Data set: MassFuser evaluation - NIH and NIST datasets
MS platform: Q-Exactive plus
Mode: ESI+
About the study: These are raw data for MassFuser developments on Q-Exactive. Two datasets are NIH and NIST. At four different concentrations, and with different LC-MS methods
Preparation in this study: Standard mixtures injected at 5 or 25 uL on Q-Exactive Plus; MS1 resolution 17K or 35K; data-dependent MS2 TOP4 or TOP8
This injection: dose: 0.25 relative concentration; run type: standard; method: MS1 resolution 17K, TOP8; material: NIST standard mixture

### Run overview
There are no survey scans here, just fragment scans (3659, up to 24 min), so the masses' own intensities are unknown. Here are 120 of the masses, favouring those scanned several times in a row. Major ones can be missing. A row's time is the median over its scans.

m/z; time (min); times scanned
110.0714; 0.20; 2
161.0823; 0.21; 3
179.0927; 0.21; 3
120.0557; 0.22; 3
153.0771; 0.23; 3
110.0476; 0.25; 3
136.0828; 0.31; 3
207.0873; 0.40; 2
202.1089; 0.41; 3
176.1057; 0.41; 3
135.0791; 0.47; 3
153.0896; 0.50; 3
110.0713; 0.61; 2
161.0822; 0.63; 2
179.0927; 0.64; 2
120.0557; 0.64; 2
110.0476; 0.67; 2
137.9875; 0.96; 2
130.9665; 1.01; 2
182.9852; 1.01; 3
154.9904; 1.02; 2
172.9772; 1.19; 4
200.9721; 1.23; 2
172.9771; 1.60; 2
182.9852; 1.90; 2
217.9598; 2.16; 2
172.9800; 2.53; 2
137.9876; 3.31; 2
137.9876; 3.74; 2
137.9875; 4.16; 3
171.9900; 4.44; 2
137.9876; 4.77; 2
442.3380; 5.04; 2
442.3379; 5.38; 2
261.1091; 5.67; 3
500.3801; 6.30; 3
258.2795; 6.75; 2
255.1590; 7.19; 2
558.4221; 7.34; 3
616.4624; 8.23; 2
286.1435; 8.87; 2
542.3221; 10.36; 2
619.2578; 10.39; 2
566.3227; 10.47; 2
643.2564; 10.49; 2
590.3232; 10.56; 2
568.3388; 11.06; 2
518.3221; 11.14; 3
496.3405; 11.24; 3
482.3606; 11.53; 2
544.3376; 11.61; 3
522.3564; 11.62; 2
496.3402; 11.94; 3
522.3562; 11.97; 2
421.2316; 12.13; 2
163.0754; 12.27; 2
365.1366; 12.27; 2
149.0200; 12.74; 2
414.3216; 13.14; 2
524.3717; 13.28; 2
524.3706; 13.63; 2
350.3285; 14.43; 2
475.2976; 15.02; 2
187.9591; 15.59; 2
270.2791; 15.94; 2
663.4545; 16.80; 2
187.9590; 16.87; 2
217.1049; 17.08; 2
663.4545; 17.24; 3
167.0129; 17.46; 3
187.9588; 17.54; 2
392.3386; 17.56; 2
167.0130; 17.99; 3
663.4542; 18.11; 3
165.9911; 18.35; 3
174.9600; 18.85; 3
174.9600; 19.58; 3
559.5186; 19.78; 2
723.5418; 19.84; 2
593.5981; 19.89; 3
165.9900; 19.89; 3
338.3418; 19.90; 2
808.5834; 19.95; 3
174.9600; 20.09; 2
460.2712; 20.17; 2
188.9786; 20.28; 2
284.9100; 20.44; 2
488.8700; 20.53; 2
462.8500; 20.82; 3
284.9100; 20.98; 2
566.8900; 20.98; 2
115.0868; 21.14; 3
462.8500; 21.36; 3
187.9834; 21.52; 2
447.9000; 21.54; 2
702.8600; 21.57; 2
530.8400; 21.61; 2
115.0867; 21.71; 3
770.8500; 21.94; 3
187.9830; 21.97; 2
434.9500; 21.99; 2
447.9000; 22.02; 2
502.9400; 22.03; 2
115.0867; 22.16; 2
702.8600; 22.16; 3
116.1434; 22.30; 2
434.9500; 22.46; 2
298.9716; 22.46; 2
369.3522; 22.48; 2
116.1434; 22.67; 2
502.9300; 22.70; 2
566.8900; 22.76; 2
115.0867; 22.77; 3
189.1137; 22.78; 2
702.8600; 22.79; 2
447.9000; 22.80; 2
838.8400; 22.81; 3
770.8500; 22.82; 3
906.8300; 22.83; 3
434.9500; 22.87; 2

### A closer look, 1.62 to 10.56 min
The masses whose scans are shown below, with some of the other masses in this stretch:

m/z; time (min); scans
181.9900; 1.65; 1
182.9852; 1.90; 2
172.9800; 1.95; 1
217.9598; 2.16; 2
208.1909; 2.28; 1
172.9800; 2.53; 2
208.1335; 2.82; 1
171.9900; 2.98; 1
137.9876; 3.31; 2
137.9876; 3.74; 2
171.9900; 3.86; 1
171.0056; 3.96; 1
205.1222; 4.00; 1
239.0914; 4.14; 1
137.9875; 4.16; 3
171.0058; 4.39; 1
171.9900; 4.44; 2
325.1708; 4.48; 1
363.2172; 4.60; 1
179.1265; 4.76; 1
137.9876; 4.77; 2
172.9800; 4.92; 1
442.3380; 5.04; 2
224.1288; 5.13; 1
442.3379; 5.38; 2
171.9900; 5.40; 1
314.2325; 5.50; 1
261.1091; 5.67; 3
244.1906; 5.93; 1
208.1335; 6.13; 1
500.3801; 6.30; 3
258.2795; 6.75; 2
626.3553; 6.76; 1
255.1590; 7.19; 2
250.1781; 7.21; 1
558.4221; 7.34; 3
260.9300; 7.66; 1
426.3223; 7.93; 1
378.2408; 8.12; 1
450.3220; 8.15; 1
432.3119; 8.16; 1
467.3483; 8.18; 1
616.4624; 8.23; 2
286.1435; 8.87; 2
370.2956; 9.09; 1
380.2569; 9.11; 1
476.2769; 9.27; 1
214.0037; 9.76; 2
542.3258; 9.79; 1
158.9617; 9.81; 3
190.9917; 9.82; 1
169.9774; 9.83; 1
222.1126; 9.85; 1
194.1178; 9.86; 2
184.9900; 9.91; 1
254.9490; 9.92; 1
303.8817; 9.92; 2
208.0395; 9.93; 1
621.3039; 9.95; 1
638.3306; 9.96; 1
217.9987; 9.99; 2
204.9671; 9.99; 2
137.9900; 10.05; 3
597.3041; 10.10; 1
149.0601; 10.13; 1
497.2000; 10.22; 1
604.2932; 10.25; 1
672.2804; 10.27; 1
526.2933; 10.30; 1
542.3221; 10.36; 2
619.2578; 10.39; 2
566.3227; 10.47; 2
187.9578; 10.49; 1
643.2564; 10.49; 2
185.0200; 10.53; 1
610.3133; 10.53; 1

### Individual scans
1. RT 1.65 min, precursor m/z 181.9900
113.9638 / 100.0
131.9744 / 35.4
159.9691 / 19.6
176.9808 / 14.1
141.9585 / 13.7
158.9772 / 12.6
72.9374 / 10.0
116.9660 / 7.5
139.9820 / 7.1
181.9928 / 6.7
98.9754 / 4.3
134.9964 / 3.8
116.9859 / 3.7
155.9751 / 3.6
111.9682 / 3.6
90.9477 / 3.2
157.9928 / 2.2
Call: Reads as inorganic or metal-containing ion.

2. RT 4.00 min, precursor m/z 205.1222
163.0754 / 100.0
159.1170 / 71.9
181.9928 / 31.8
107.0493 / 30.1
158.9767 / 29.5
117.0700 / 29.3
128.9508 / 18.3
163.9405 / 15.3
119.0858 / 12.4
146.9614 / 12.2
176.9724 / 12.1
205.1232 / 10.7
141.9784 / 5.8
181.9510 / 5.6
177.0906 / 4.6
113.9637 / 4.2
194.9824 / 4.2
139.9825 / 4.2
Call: Composition C13H17O2+; not identified further. Likely class: Phenylpropanoic acids.
Assigned peaks: 107.0493 C7H7O+ (loss of C6H10O) | 117.0700 C9H9+ (loss of C4H8O2) | 119.0858 C9H11+ (loss of C4H6O2) | 159.1170 C12H15+ (loss of CH2O2) | 163.0754 C10H11O2+ (loss of C3H6) | 177.0906 C11H13O2+ (loss of C2H4) | 205.1232 C13H17O2+ (precursor)

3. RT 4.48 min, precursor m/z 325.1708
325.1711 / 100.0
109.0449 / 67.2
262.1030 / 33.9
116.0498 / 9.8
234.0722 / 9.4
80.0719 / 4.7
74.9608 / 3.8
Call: Likely Citalopram, CN(C)CCCC1(c2ccc(F)cc2)OCc2cc(C#N)ccc21 (C20H21FN2O, [M+H]+). Likely class: Benzene and substituted derivatives.
Possible structures for C20H21FN2O [M+H]+ (probability): Citalopram, CN(C)CCCC1(c2ccc(F)cc2)OCc2cc(C#N)ccc21: 73% | [C-]#[N+]c1ccc2c(c1)COC2(CCCN(C)C)c1ccc(F)cc1 (in silico): 3% | not listed: 24%
Assigned peaks: 109.0449 C7H6F+ fluorobenzyl | 116.0498 C8H6N+ | 262.1030 C18H13FN+ | 325.1711 C20H22FN2O+ (precursor)

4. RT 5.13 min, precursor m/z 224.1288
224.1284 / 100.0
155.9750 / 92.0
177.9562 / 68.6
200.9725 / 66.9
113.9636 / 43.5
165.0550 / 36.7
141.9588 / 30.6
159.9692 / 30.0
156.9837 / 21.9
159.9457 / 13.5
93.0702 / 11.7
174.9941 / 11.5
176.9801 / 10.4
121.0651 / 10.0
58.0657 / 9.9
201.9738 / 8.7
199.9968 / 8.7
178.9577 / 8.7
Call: Best ion formula, uncertain: C12H18NO3+. The call may need more than this one scan. Much of the strong signal is not assigned to this ion.

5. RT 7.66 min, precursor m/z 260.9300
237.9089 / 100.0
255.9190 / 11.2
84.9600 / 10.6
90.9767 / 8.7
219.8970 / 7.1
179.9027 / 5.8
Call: Reads as inorganic or metal-containing ion.

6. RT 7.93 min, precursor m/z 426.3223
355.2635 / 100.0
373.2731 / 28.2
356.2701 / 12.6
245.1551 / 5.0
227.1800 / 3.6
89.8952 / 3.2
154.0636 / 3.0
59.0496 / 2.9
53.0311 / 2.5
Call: Tentatively cholic acid, CC(CCC(=O)O)C1CCC2C3C(O)CC4CC(O)CCC4(C)C3CC(O)C12C (C24H40O5, [M+NH4]+). Likely class: Steroids and steroid derivatives.
Possible structures for C24H40O5 [M+NH4]+ (probability): cholic acid, CC(CCC(=O)O)C1CCC2C3C(O)CC4CC(O)CCC4(C)C3CC(O)C12C: 62% | avicholic acid, CC(CCC(=O)O)C1C(O)CC2C3C(O)CC4CC(O)CCC4(C)C3CCC21C: 4% | not listed: 34%
Assigned peaks: 355.2635 C24H35O2+ | 356.2701 C24H36O2+• | 373.2731 C24H37O3+ (loss of 2 H2O + NH3)

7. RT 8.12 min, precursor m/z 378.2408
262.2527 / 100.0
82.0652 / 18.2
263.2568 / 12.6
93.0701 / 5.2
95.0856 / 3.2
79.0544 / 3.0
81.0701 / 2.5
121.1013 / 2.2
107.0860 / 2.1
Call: Composition C18H37NO5P+; not identified further.

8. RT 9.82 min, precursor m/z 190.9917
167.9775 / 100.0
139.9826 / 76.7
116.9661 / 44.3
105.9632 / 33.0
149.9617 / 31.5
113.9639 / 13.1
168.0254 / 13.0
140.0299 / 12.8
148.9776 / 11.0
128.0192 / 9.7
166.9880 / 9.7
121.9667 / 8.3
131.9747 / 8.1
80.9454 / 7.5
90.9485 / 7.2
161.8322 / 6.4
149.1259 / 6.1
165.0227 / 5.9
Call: Reads as inorganic or metal-containing ion.

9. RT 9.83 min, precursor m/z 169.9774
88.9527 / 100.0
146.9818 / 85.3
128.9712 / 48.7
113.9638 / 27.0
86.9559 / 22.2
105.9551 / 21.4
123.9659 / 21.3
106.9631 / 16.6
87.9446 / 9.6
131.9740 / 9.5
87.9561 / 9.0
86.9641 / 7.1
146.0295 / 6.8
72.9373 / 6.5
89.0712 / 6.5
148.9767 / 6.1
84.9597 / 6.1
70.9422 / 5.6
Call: Reads as inorganic or metal-containing ion.

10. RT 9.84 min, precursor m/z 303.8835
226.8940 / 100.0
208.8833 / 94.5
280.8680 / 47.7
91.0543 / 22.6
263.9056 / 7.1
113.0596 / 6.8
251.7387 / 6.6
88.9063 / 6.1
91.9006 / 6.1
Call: Reads as inorganic or metal-containing ion.

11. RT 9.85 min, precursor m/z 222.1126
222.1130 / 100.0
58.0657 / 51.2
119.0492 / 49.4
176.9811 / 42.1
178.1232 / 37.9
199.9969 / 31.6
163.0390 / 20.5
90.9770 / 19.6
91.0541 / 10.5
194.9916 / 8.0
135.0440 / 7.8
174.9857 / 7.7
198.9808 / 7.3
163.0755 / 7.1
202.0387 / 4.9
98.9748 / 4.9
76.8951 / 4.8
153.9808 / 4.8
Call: Best ion formula, uncertain: C12H16NO3+.
Assigned peaks: 58.0657 C3H8N+ (loss of C9H8O3) | 91.0541 C7H7+ (loss of C5H9NO3) | 119.0492 C8H7O+ (loss of C4H9NO2) | 135.0440 C8H7O2+ (loss of C4H9NO) | 163.0390 C9H7O3+ (loss of C3H9N) | 163.0755 C10H11O2+ (loss of C2H5NO) | 178.1232 C11H16NO+ (loss of CO2) | 222.1130 C12H16NO3+ (precursor)

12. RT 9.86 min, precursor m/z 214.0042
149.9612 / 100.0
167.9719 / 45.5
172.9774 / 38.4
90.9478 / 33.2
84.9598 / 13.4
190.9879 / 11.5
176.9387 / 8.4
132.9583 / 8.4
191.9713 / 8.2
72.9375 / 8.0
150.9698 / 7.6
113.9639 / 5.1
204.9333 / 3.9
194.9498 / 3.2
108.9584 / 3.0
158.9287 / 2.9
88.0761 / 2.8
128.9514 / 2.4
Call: Reads as inorganic or metal-containing ion.

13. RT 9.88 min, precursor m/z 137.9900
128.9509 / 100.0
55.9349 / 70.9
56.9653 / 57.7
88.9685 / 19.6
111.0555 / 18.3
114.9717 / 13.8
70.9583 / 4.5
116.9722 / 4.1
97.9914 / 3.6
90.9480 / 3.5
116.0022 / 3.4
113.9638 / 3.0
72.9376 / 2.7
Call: Reads as inorganic or metal-containing ion.

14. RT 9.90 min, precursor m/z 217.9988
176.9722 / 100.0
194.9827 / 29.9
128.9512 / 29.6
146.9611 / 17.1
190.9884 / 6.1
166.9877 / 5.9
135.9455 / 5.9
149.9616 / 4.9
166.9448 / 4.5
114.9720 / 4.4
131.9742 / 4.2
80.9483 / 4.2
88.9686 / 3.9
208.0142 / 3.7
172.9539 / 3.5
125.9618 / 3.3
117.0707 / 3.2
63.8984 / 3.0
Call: Reads as inorganic or metal-containing ion.

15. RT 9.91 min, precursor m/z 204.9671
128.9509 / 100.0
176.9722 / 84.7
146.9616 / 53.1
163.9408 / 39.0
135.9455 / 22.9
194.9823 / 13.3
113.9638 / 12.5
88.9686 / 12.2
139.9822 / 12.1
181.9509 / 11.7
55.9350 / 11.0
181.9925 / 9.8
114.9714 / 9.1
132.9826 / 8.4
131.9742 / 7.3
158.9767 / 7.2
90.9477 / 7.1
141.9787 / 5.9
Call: Reads as inorganic or metal-containing ion.

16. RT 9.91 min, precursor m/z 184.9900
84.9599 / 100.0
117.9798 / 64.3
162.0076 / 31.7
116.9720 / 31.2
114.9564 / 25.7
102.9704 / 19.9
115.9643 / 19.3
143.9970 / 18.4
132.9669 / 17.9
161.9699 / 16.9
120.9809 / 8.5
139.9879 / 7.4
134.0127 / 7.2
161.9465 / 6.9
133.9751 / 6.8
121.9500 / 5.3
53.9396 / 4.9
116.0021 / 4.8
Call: Reads as inorganic or metal-containing ion.

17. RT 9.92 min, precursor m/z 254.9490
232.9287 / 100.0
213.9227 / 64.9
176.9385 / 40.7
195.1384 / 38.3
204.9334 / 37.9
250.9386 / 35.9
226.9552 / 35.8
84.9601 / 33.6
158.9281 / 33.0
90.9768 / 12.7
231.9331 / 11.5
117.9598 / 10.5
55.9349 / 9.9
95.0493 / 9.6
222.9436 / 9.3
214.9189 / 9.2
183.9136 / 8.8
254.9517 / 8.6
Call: Reads as inorganic or metal-containing ion.

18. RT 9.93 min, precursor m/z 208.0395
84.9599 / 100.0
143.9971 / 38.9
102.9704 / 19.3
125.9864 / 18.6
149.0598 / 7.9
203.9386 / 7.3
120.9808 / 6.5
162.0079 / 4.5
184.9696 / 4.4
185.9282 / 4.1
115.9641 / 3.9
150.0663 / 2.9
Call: Reads as calcium adduct ion (CaC7H10N3O2+).

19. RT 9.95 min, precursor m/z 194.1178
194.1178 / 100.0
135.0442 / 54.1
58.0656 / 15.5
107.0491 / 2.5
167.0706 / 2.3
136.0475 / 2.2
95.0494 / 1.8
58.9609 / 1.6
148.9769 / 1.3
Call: Tentatively (4-carboxyphenyl)methyl-trimethylazanium, C[N+](C)(C)Cc1ccc(C(=O)O)cc1 (C11H16NO2, [M]+).
Possible structures for C11H16NO2 [M]+ (probability): (4-carboxyphenyl)methyl-trimethylazanium, C[N+](C)(C)Cc1ccc(C(=O)O)cc1: 57% | (3-carboxyphenyl)methyl-trimethylazanium, C[N+](C)(C)Cc1cccc(C(=O)O)c1: 6% | not listed: 37%
Assigned peaks: 58.0656 C3H8N+ (loss of C8H8O2) | 107.0491 C7H7O+ (loss of C4H9NO) | 135.0442 C8H7O2+ (loss of C3H9N) | 194.1178 C11H16NO2+ (precursor)

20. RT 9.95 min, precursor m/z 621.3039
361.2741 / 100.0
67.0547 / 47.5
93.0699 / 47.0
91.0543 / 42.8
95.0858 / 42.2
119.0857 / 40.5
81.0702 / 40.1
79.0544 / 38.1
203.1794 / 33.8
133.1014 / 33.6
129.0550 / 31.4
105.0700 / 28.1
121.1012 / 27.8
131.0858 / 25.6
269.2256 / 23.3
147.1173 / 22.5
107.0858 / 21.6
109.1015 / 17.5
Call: Tentatively the lipid LPI 20:4 (C29H49O12P, [M+H]+).
Assigned peaks: 67.0547 C5H7+ | 79.0544 C6H7+ | 81.0702 C6H9+ | 91.0543 C7H7+ | 93.0699 C7H9+ | 95.0858 C7H11+ | 105.0700 C8H9+ | 107.0858 C8H11+ | 109.1015 C8H13+ | 119.0857 C9H11+ | 121.1012 C9H13+ | 129.0550 C6H9O3+ | 131.0858 C10H11+ | 133.1014 C10H13+ | 147.1173 C11H15+ | 203.1794 C15H23+ | 269.2256 C20H29+ | 361.2741 C23H37O3+

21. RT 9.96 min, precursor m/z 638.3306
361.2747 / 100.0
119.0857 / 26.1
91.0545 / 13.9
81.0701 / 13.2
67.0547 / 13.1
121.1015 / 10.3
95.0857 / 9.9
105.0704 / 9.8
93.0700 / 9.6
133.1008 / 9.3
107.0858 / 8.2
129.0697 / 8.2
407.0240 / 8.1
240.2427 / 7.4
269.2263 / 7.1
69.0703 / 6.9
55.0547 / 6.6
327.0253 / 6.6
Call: Comes out with scan 20, and the two masses fit one molecule, C29H49O12P, as [M+H]+ there and [M+NH4]+ here. Probably LPI 20:4, C29H49O12P, as [M+NH4]+. This scan alone may not settle the call.
Assigned peaks: 55.0547 C4H7+ | 67.0547 C5H7+ | 69.0703 C5H9+ | 81.0701 C6H9+ | 91.0545 C7H7+ | 93.0700 C7H9+ | 95.0857 C7H11+ | 105.0704 C8H9+ | 107.0858 C8H11+ | 119.0857 C9H11+ | 121.1015 C9H13+ | 129.0697 C10H9+ | 133.1008 C10H13+ | 269.2263 C20H29+ | 327.0253 C13H12O8P+ | 361.2747 C23H37O3+

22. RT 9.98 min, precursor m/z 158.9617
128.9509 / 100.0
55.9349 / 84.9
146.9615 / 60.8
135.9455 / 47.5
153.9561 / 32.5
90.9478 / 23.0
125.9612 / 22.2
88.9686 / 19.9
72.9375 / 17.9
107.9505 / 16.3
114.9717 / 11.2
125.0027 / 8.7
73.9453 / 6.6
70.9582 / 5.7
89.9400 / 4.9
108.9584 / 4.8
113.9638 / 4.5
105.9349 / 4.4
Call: Reads as salt cluster ion.

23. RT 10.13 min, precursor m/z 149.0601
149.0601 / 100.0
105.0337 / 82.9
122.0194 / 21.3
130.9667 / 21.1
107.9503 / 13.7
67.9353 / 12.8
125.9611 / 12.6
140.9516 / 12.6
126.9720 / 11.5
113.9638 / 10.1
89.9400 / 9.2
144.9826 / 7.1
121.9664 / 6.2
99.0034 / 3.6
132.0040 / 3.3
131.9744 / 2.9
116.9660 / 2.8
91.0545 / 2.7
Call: Ion C9H9O2+, likely [M+H]+ of C9H8O2; structure open.

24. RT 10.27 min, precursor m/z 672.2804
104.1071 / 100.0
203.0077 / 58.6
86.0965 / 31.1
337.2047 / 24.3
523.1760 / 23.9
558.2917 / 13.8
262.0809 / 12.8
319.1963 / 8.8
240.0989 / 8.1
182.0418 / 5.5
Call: No formula scored well. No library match.

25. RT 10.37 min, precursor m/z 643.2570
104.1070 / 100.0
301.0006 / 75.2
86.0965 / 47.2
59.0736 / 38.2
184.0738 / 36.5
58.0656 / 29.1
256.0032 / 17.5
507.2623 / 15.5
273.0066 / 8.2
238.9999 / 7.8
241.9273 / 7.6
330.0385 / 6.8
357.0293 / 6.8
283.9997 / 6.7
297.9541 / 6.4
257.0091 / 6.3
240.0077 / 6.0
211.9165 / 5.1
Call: No formula scored well. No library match.

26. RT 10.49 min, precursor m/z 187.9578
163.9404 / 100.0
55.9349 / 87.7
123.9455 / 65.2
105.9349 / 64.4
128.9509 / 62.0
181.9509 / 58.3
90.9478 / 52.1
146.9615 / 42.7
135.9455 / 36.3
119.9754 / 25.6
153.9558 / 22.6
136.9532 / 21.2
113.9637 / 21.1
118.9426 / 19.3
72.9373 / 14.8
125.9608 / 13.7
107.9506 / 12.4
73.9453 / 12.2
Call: Reads as inorganic or metal-containing ion.

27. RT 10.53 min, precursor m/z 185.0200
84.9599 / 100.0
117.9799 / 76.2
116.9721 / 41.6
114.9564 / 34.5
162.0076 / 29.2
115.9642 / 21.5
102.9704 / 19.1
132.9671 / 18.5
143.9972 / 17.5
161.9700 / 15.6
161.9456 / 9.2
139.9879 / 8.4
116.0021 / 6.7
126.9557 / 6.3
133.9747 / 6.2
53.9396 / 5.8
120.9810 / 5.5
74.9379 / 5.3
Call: Reads as inorganic or metal-containing ion.

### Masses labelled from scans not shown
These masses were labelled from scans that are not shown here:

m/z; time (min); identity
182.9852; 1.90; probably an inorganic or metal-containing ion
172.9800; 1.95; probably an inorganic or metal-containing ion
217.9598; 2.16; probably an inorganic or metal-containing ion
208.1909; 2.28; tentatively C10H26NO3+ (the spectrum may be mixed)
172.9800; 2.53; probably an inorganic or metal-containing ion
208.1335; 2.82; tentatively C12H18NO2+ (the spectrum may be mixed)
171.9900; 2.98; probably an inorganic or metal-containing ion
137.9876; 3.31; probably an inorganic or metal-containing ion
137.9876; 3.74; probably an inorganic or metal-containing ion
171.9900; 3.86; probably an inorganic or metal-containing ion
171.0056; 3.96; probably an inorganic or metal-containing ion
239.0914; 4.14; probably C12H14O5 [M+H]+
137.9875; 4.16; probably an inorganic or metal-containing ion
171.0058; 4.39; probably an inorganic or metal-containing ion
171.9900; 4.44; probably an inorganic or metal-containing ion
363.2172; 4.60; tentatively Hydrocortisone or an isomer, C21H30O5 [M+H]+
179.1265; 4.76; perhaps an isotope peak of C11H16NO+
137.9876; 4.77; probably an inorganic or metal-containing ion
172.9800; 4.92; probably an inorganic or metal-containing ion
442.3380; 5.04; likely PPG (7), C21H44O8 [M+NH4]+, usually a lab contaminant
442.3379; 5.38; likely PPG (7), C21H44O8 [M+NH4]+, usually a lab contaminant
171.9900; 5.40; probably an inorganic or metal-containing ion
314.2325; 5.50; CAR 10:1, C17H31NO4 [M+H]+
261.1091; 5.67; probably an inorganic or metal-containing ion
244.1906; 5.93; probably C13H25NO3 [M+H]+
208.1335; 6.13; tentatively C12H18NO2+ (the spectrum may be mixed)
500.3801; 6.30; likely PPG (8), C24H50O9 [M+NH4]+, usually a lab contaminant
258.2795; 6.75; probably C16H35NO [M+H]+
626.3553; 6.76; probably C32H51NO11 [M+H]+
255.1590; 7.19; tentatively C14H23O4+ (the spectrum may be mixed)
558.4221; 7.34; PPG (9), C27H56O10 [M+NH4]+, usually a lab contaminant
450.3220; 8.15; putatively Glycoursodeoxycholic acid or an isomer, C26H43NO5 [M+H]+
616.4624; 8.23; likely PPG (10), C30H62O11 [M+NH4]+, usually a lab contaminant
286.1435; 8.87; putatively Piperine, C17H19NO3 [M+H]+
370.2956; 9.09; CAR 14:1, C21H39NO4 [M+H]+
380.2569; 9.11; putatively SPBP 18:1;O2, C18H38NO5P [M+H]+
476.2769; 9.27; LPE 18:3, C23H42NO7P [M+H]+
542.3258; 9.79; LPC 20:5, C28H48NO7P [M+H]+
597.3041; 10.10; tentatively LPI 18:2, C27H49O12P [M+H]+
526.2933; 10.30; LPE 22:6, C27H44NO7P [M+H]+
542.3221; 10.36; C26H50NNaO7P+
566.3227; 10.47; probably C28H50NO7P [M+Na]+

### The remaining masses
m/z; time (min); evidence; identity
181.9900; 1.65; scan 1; probably an inorganic or metal-containing ion
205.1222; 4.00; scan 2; C13H17O2+
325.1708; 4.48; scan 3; likely Citalopram, C20H21FN2O [M+H]+
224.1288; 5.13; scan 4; tentatively C12H18NO3+ (the spectrum may be mixed)
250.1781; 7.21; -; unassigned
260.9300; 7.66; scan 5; probably an inorganic or metal-containing ion
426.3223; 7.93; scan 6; tentatively cholic acid, C24H40O5 [M+NH4]+
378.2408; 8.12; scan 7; probably C18H37NO5P+
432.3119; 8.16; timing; probably [M+H-H2O]+ of the molecule that gives 450.3220 (putatively Glycoursodeoxycholic acid or an isomer)
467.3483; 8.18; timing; probably [M+NH4]+ of the molecule that gives 450.3220 (putatively Glycoursodeoxycholic acid or an isomer)
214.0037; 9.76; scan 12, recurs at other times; probably an inorganic or metal-containing ion (perhaps background, or a peak's tail)
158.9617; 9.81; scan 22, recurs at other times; probably a salt cluster ion (perhaps background, or a peak's tail)
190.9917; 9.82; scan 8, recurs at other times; probably an inorganic or metal-containing ion (perhaps background, or a peak's tail)
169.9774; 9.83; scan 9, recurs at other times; probably an inorganic or metal-containing ion (perhaps background, or a peak's tail)
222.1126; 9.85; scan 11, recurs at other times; tentatively C12H16NO3+ (perhaps background, or a peak's tail)
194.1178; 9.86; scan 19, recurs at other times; tentatively (4-carboxyphenyl)methyl-trimethylazanium, C11H16NO2 [M]+, usually a lab contaminant (perhaps background, or a peak's tail)
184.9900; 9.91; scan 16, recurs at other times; probably an inorganic or metal-containing ion (perhaps background, or a peak's tail)
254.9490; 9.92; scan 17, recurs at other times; probably an inorganic or metal-containing ion (perhaps background, or a peak's tail)
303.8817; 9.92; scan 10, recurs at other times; probably an inorganic or metal-containing ion (perhaps background, or a peak's tail)
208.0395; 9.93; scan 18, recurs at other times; probably a calcium adduct ion (perhaps background, or a peak's tail)
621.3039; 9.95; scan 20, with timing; probably [M+H]+ of the molecule that gives 638.3306 (likely LPI 20:4)
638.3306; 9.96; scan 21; likely LPI 20:4, C29H49O12P [M+NH4]+
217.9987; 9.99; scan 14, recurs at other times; probably an inorganic or metal-containing ion (perhaps background, or a peak's tail)
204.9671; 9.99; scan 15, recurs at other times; probably an inorganic or metal-containing ion (perhaps background, or a peak's tail)
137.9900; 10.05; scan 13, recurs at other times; probably an inorganic or metal-containing ion (perhaps background, or a peak's tail)
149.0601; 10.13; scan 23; probably C9H8O2 [M+H]+
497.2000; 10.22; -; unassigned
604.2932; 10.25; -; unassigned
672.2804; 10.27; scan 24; unassigned
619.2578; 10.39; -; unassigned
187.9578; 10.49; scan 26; probably an inorganic or metal-containing ion
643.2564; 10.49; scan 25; unassigned
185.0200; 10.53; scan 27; probably an inorganic or metal-containing ion
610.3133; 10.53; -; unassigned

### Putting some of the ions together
- At 8.15 min, 3 masses probably come from one molecule, putatively Glycoursodeoxycholic acid or an isomer (C26H43NO5): 450.3220 [M+H]+, 467.3483 [M+NH4]+ and 432.3119 [M+H-H2O]+.
- At 9.96 min, 2 masses probably come from one molecule, likely LPI 20:4 (C29H49O12P): 638.3306 [M+NH4]+ and 621.3039 [M+H]+.